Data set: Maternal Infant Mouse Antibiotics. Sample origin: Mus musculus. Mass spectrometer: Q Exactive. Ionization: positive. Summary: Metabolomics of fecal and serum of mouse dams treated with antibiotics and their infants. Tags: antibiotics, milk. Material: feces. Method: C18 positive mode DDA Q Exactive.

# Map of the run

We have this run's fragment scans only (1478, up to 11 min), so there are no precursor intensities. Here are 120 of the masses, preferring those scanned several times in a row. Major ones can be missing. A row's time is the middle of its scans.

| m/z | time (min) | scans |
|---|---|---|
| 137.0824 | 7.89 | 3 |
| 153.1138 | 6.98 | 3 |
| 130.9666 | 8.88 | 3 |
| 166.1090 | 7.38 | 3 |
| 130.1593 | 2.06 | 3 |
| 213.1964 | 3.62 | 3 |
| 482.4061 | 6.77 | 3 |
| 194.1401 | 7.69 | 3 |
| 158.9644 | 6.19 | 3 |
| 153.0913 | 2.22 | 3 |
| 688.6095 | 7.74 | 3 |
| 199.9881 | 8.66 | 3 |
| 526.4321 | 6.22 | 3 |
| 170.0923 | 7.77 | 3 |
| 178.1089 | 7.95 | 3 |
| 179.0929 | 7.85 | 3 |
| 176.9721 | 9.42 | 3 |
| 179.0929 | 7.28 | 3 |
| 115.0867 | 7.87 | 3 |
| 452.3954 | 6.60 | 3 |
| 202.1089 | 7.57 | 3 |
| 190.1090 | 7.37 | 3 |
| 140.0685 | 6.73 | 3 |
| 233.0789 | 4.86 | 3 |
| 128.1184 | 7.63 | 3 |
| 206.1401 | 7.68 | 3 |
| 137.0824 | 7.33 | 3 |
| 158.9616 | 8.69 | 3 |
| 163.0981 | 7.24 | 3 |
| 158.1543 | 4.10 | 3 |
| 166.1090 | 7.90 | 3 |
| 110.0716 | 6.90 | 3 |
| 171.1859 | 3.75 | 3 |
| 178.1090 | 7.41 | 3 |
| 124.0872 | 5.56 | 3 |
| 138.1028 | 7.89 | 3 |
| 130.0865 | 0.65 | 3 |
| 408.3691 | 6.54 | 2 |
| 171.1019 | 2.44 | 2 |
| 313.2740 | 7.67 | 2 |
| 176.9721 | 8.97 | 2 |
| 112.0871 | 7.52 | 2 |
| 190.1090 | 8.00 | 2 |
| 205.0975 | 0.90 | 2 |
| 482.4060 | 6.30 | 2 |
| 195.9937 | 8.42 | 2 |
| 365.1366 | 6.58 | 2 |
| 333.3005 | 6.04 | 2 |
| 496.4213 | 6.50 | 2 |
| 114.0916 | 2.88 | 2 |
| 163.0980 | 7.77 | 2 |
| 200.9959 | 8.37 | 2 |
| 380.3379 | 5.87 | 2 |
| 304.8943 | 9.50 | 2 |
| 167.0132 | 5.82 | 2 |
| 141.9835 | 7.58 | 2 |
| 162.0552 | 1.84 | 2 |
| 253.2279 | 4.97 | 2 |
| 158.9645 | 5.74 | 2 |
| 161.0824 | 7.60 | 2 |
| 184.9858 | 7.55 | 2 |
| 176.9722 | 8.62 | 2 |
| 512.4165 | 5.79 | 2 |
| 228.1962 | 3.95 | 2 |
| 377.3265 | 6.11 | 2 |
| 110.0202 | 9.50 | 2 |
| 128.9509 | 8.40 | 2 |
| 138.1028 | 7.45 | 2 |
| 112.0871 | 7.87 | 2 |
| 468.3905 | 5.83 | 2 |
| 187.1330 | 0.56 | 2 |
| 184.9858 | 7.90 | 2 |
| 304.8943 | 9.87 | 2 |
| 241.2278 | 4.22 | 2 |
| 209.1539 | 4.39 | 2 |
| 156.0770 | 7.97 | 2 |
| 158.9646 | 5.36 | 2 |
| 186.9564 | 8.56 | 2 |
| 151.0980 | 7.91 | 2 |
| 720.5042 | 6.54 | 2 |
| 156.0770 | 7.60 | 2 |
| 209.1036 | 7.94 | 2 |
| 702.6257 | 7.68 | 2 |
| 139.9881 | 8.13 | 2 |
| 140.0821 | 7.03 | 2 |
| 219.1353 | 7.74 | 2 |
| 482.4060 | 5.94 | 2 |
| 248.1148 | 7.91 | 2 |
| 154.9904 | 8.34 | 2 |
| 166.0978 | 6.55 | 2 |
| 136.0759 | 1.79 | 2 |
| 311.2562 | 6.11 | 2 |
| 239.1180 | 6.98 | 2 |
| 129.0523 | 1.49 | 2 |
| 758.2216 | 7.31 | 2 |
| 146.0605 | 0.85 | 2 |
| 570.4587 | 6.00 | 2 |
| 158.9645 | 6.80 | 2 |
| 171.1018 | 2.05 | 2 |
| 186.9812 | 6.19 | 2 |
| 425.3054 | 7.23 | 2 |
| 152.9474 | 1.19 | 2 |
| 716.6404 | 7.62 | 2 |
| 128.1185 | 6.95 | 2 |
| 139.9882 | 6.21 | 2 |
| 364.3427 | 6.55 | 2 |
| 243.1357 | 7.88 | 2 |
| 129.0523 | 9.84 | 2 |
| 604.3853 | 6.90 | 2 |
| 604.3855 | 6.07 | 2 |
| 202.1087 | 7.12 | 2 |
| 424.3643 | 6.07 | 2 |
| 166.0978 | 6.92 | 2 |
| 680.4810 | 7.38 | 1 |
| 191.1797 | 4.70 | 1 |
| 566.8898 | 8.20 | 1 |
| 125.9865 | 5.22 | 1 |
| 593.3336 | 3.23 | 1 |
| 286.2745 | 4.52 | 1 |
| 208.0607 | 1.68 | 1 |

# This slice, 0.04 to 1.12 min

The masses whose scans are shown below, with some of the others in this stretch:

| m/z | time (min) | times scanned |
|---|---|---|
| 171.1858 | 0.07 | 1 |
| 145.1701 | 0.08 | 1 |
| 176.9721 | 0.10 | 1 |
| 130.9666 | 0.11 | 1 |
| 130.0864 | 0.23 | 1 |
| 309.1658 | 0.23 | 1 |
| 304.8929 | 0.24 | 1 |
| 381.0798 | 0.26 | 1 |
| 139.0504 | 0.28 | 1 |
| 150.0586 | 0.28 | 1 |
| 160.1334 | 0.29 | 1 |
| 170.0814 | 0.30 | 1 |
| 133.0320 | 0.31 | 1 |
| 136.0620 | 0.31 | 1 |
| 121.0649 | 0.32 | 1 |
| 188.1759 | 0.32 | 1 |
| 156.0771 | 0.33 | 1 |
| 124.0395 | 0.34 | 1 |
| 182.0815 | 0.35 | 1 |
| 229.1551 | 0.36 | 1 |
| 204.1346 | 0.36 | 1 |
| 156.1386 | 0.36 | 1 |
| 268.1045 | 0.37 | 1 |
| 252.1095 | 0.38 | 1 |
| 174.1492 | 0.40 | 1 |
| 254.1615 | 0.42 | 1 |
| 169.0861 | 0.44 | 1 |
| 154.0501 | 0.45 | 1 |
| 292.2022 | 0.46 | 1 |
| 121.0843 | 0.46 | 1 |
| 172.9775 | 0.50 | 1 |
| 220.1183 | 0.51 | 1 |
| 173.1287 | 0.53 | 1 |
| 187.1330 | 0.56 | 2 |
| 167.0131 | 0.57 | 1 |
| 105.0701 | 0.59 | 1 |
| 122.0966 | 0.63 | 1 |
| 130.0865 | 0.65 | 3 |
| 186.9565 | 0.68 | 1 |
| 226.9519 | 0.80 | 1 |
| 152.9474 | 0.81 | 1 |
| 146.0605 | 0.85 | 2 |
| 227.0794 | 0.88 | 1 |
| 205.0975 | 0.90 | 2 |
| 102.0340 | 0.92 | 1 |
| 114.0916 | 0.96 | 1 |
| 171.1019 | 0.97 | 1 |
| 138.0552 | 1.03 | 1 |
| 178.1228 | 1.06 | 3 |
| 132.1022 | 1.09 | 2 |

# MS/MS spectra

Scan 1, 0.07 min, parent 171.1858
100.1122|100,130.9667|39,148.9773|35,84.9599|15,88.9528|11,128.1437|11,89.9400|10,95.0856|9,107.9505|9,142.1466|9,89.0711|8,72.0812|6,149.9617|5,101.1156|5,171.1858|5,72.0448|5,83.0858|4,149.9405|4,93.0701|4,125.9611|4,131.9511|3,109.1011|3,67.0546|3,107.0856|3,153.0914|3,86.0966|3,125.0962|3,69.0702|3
Ion C10H23N2+, likely [M+H]+ of C10H22N2; structure open.
Fragment ions:
- 72.0812: C4H10N+
- 83.0858: C6H11+
- 100.1122: C6H14N+
- 128.1437: C8H18N+
- 171.1858: C10H23N2+ precursor

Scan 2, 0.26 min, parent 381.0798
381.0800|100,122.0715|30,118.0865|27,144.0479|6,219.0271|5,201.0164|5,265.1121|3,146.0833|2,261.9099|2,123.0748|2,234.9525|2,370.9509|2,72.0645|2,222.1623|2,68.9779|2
Tentative composition C12H22KO11+. Another ion of the same compound would help confirm this.

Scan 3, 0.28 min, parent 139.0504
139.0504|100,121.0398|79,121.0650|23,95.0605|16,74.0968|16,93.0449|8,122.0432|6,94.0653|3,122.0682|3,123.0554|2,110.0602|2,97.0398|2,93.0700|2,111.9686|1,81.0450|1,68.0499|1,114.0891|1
Likely Urocanic acid, O=C(O)C=Cc1cnc[nH]1 (C6H6N2O2, [M+H]+).
Fragment ions:
- 93.0449: C5H5N2+
- 95.0605: C5H7N2+
- 121.0398: C6H5N2O+
- 139.0504: C6H7N2O2+ precursor
Ranked candidates for C6H6N2O2 [M+H]+:
- Urocanic acid, O=C(O)C=Cc1cnc[nH]1, p=0.76
- 2-(1H-pyrimidin-6-ylidene)acetic acid, O=C(O)C=C1C=CN=CN1, p=0.05
- none of these, p=0.19

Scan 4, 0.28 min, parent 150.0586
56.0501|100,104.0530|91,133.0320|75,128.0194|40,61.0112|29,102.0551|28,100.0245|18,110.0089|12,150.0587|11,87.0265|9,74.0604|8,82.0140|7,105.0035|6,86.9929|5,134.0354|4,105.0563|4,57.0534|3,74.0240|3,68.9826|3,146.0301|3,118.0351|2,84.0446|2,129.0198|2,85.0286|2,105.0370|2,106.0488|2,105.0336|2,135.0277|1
Methionine, C5H11NO2S, [M+H]+, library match (level 2). SMILES CSCCC(N)C(=O)O.
Fragment ions:
- 56.0501: C3H6N+
- 61.0112: C2H5S+
- 74.0240: C2H4NO2+
- 74.0604: C3H8NO+
- 84.0446: C4H6NO+
- 85.0286: C4H5O2+
- 87.0265: C4H7S+
- 102.0551: C4H8NO2+
- 104.0530: C4H10NS+
- 105.0370: C4H9OS+
- 133.0320: C5H9O2S+
- 150.0587: C5H12NO2S+ precursor

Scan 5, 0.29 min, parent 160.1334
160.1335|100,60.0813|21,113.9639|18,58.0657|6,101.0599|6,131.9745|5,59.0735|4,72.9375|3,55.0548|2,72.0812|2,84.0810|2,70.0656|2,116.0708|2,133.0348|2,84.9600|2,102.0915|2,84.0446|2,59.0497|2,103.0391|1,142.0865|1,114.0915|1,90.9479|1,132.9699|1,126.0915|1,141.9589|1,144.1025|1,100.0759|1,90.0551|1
The ion is C8H18NO2+. This scan alone may not settle the call.
Fragment ions:
- 55.0548: C4H7+
- 58.0657: C3H8N+
- 59.0497: C3H7O+
- 60.0813: C3H10N+
- 70.0656: C4H8N+
- 72.0812: C4H10N+
- 84.0446: C4H6NO+
- 84.0810: C5H10N+
- 90.0551: C3H8NO2+
- 100.0759: C5H10NO+
- 101.0599: C5H9O2+
- 102.0915: C5H12NO+
- 114.0915: C6H12NO+
- 116.0708: C5H10NO2+
- 126.0915: C7H12NO+
- 144.1025: C7H14NO2+
- 160.1335: C8H18NO2+ precursor

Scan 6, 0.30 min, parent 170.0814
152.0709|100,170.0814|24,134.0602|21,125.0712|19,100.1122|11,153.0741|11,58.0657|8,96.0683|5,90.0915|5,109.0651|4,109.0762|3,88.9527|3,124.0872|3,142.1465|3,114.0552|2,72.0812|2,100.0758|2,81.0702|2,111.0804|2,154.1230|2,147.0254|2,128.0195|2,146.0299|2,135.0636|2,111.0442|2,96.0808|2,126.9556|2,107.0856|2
[M+H]+ of C8H11NO3; best candidate, uncertain: pyridoxine, Cc1ncc(CO)c(CO)c1O.
Fragment ions:
- 58.0657: C3H8N+
- 134.0602: C8H8NO+
- 152.0709: C8H10NO2+
- 170.0814: C8H12NO3+ precursor
Ranked candidates for C8H11NO3 [M+H]+:
- pyridoxine, Cc1ncc(CO)c(CO)c1O, p=0.67
- none of these, p=0.33

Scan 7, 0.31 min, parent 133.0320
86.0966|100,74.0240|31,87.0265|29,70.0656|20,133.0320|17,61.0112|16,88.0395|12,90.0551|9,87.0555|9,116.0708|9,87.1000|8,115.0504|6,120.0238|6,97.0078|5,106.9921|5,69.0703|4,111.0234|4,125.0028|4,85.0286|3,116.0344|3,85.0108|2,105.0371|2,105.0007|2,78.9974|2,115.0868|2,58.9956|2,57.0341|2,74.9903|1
Comes out with scan 4, and the two masses fit one molecule, C5H11NO2S, as [M+H]+ there and [M+H-NH3]+ here. Going by this scan only: Precursor loses CH2O2 to 87.0265. Small ions: 87.0555 C3H7N2O+. No formula scored well. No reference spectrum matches.

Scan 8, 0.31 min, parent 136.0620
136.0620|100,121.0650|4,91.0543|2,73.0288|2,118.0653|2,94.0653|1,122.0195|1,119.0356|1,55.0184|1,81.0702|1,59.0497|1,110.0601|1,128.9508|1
The ion is C5H6N5+.

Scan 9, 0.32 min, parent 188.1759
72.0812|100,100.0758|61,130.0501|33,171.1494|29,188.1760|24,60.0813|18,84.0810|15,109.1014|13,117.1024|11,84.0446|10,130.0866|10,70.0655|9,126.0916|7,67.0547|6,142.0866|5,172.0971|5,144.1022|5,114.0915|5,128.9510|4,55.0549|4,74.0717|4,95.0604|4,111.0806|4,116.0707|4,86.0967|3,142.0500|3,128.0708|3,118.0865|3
[M+H]+ of C9H21N3O; best candidate, uncertain: N1-Acetylspermidine, CC(=O)NCCCNCCCCN. Class: Carboximidic acids and derivatives.
Fragment ions:
- 55.0549: C4H7+
- 60.0813: C3H10N+
- 67.0547: C5H7+
- 70.0655: C4H8N+
- 72.0812: C4H10N+
- 84.0446: C4H6NO+
- 84.0810: C5H10N+
- 95.0604: C5H7N2+
- 100.0758: C5H10NO+
- 109.1014: C8H13+
- 114.0915: C6H12NO+
- 117.1024: C5H13N2O+
- 171.1494: C9H19N2O+
- 188.1760: C9H22N3O+ precursor
Ranked candidates for C9H21N3O [M+H]+:
- N1-Acetylspermidine, CC(=O)NCCCNCCCCN, p=0.52
- none of these, p=0.48

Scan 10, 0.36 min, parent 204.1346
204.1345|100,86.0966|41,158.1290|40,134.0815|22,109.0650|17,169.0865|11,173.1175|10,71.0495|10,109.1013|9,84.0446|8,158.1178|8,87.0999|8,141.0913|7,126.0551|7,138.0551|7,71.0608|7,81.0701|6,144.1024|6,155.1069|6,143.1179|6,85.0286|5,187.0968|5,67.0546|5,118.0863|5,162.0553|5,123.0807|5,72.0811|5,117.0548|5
Ion C8H18N3O3+, likely [M+H]+ of C8H17N3O3; structure open.
Fragment ions:
- 67.0546: C5H7+
- 71.0495: C4H7O+
- 71.0608: C3H7N2+
- 72.0811: C4H10N+
- 81.0701: C6H9+
- 84.0446: C4H6NO+
- 85.0286: C4H5O2+
- 86.0966: C5H12N+
- 109.0650: C7H9O+
- 117.0548: C5H9O3+
- 118.0863: C5H12NO2+
- 126.0551: C6H8NO2+
- 134.0815: C5H12NO3+
- 143.1179: C7H15N2O+
- 144.1024: C7H14NO2+
- 158.1290: C7H16N3O+
- 204.1345: C8H18N3O3+ precursor

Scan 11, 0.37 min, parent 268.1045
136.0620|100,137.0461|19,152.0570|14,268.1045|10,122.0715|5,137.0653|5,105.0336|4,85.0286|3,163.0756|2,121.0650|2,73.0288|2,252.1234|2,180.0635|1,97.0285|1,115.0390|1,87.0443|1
[M+H]+ of C10H13N5O4; best candidate, uncertain: Adenosine, Nc1ncnc2c1ncn2C1OC(CO)C(O)C1O.
Fragment ions:
- 105.0336: C7H5O+
- 122.0715: C6H8N3+
- 136.0620: C5H6N5+
- 137.0461: C5H5N4O+
- 152.0570: C5H6N5O+
- 268.1045: C10H14N5O4+ precursor
Ranked candidates for C10H13N5O4 [M+H]+:
- Adenosine, Nc1ncnc2c1ncn2C1OC(CO)C(O)C1O, p=0.66
- none of these, p=0.34

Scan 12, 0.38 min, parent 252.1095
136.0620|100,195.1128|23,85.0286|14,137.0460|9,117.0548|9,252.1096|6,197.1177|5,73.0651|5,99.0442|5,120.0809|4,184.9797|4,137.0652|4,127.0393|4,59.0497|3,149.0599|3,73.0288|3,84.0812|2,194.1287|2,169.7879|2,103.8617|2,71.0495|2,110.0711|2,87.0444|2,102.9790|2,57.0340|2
Tentatively Deoxyadenosine, Nc1ncnc2c1ncn2C1CC(O)C(CO)O1 or a related isomer (C10H13N5O3, [M+H]+).
Fragment ions:
- 73.0651: C4H9O+
- 85.0286: C4H5O2+
- 99.0442: C5H7O2+
- 117.0548: C5H9O3+
- 120.0809: C8H10N+
- 136.0620: C5H6N5+
- 137.0460: C5H5N4O+
- 252.1096: C10H14N5O3+ precursor
Ranked candidates for C10H13N5O3 [M+H]+:
- Deoxyadenosine, Nc1ncnc2c1ncn2C1CC(O)C(CO)O1, p=0.39
- 5'-deoxyadenosine, CC1OC(n2cnc3c(N)ncnc32)C(O)C1O, p=0.06
- cordycepin, Nc1ncnc2c1ncn2C1OC(CO)CC1O, p=0.05
- none of these, p=0.50

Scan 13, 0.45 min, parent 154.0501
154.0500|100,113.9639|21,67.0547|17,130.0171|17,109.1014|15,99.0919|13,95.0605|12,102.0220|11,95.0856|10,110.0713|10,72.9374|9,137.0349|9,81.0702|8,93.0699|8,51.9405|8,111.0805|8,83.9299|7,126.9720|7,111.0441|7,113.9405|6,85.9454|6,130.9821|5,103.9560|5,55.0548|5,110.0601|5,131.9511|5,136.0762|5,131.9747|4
Tentative composition C7H8NO3+. This scan alone may not settle the call.

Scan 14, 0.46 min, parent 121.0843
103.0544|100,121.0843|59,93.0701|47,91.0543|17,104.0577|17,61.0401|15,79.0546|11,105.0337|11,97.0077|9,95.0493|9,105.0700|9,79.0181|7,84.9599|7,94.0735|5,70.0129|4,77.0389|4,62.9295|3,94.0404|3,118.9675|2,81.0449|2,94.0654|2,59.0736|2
The ion is C8H10N+. What was isolated is the M+1 isotope of that ion.

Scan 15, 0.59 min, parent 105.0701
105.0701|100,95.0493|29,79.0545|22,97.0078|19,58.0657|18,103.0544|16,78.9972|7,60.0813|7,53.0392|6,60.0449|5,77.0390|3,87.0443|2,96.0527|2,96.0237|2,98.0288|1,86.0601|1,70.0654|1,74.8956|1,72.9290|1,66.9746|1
Tentative composition C8H9+.

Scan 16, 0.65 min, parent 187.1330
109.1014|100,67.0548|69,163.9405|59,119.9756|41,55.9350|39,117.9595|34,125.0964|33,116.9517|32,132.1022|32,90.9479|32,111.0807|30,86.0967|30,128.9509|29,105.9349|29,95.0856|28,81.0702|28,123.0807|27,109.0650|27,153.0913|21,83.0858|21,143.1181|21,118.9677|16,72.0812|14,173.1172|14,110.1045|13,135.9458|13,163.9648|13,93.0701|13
Small ions: 173.1172 C9H17O3+, 143.1181 C7H15N2O+, 132.1022 C6H14NO2+, 125.0964 C8H13O+, 111.0807 C7H11O+, 109.1014 C8H13+, 95.0856 C7H11+, 83.0858 C6H11+, 81.0702 C6H9+, 67.0548 C5H7+. No formula scored well. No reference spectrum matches.

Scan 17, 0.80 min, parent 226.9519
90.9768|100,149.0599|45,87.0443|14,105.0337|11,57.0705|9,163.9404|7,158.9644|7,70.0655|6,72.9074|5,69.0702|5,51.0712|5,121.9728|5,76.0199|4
Reads as salt cluster ion.

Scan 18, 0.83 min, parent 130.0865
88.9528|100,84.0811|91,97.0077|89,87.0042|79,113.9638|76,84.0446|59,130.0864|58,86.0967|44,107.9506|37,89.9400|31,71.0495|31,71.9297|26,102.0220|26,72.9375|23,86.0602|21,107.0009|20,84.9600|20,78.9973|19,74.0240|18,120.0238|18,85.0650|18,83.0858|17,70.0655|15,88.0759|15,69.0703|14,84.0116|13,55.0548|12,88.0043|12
The ion is C6H12NO2+. Much of the strong signal is not assigned to this ion.

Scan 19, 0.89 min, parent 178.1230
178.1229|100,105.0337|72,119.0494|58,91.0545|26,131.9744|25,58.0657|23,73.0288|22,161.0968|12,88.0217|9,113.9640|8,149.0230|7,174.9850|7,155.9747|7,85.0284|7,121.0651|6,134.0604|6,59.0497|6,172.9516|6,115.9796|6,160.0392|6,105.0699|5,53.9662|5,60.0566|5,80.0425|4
The ion is C11H16NO+.
Fragment ions:
- 58.0657: C3H8N+
- 59.0497: C3H7O+
- 91.0545: C7H7+
- 105.0337: C7H5O+
- 105.0699: C8H9+
- 119.0494: C8H7O+
- 121.0651: C8H9O+
- 134.0604: C8H8NO+
- 161.0968: C11H13O+
- 178.1229: C11H16NO+ precursor
Ranked candidates for C11H16NO [M]+:
- trimethyl(phenacyl)azanium, C[N+](C)(C)CC(=O)c1ccccc1, p=0.32
- none of these, p=0.68

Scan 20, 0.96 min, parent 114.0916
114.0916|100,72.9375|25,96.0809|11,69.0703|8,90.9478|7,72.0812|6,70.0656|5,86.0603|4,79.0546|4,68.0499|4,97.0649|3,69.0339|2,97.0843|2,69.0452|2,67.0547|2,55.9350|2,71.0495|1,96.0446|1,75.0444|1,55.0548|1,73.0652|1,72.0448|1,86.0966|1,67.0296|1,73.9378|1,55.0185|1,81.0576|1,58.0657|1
Ion C6H12NO+, likely [M+H]+ of C6H11NO; structure open.
Fragment ions:
- 67.0547: C5H7+
- 68.0499: C4H6N+
- 69.0339: C4H5O+
- 69.0703: C5H9+
- 70.0656: C4H8N+
- 71.0495: C4H7O+
- 72.0812: C4H10N+
- 79.0546: C6H7+
- 86.0603: C4H8NO+
- 96.0809: C6H10N+
- 97.0649: C6H9O+
- 114.0916: C6H12NO+ precursor
Ranked candidates for C6H11NO [M+H]+:
- Caprolactam, OC1=NCCCCC1, p=0.26
- 3-iminohexan-2-one, CCCC(=N)C(C)=O, p=0.05
- none of these, p=0.69

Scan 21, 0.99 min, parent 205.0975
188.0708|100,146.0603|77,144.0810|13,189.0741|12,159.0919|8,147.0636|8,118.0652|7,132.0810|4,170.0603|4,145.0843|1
Tryptophan, C11H12N2O2, [M+H]+, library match (level 2). SMILES NC(Cc1c[nH]c2ccccc12)C(=O)O Alternative with the same formula: O=C(O)CNCc1c[nH]c2ccccc12.
Fragment ions:
- 118.0652: C8H8N+
- 132.0810: C9H10N+
- 144.0810: C10H10N+
- 146.0603: C9H8NO+
- 159.0919: C10H11N2+
- 170.0603: C11H8NO+
- 188.0708: C11H10NO2+

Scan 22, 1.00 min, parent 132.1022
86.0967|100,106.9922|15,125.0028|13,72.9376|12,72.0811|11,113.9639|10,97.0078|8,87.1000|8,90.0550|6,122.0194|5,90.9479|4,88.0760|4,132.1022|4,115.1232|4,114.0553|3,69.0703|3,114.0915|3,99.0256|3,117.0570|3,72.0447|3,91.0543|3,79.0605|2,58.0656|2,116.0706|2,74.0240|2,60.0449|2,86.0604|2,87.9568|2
Ion C6H14NO2+, likely [M+H]+ of C6H13NO2; structure open.
Fragment ions:
- 72.0811: C4H10N+
- 86.0967: C5H12N+
- 88.0760: C4H10NO+
- 90.0550: C3H8NO2+
- 132.1022: C6H14NO2+ precursor
Ranked candidates for C6H13NO2 [M+H]+:
- Leucine, CC(C)CC(N)C(=O)O, p=0.07
- Isoleucine, CCC(C)C(N)C(=O)O, p=0.04
- Norleucine, CCCCC(N)C(=O)O, p=0.04
- none of these, p=0.85

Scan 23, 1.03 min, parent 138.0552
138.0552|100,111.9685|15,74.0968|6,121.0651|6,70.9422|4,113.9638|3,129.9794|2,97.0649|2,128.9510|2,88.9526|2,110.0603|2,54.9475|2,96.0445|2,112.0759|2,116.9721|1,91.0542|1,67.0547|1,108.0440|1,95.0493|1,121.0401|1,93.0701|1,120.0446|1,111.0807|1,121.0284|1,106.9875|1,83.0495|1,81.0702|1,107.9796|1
The ion is C7H8NO2+.

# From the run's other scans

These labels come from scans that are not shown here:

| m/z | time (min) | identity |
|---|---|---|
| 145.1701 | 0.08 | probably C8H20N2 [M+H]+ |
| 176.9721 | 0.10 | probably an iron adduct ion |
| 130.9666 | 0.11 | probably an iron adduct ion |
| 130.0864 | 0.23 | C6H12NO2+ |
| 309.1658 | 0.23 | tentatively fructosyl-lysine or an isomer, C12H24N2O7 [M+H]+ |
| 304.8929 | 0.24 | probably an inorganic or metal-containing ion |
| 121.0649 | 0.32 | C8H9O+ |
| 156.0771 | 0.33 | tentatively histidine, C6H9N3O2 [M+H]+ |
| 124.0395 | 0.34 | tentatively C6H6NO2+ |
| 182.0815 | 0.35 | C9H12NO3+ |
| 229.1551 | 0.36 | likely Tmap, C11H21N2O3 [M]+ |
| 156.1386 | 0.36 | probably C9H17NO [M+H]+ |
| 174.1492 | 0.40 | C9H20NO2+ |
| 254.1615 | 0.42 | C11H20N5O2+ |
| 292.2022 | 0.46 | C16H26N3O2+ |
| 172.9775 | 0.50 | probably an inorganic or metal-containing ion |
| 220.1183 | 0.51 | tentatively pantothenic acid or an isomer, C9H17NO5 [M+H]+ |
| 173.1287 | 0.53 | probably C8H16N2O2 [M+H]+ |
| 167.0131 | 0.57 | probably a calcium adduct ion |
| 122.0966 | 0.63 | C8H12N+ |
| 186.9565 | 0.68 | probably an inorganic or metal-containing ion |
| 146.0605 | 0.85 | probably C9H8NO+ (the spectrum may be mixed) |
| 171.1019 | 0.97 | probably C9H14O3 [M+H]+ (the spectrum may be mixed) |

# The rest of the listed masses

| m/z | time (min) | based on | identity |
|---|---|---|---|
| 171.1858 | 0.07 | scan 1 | probably C10H22N2 [M+H]+ |
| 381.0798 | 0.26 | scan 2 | tentatively C12H22KO11+ |
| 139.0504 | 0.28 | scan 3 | likely Urocanic acid, C6H6N2O2 [M+H]+ |
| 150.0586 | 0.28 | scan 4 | putatively Methionine, C5H11NO2S [M+H]+ |
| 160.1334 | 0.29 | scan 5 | probably C8H18NO2+ |
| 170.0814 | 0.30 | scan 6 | tentatively pyridoxine, C8H11NO3 [M+H]+ |
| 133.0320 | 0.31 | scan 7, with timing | probably [M+H-NH3]+ of the molecule that gives 150.0586 (putatively Methionine) |
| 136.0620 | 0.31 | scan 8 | probably C5H6N5+ |
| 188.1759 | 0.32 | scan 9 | tentatively N1-Acetylspermidine, C9H21N3O [M+H]+ |
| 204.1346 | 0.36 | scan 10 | probably C8H17N3O3 [M+H]+ |
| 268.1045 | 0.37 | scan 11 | tentatively Adenosine, C10H13N5O4 [M+H]+ |
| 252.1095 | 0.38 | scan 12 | tentatively Deoxyadenosine or an isomer, C10H13N5O3 [M+H]+ |
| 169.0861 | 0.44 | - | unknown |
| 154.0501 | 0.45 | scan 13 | tentatively C7H8NO3+ |
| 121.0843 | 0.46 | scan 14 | perhaps an isotope peak of C8H10N+ |
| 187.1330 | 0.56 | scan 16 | unknown |
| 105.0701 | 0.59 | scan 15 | tentatively C8H9+ |
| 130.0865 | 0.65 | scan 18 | probably C6H12NO2+ (the spectrum may be mixed) |
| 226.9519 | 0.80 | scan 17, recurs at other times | probably a salt cluster ion (perhaps background, or a peak's tail) |
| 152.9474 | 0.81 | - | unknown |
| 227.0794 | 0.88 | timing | probably [M+Na]+ of the molecule that gives 205.0975 (putatively Tryptophan or an isomer) |
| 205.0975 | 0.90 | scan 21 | putatively Tryptophan or an isomer, C11H12N2O2 [M+H]+ |
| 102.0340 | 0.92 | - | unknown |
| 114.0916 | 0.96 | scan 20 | probably C6H11NO [M+H]+ |
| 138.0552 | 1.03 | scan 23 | probably C7H8NO2+ |
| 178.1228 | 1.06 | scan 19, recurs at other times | C11H16NO+ (perhaps background, or a peak's tail) |
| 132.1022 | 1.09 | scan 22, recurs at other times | probably C6H13NO2 [M+H]+ (perhaps background, or a peak's tail) |

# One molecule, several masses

- At 0.28 min, 2 masses probably come from one molecule, putatively Methionine (C5H11NO2S): 150.0586 [M+H]+ and 133.0320 [M+H-NH3]+.
- At 0.90 min, 2 masses probably come from one molecule, putatively Tryptophan or an isomer (C11H12N2O2): 205.0975 [M+H]+ and 227.0794 [M+Na]+.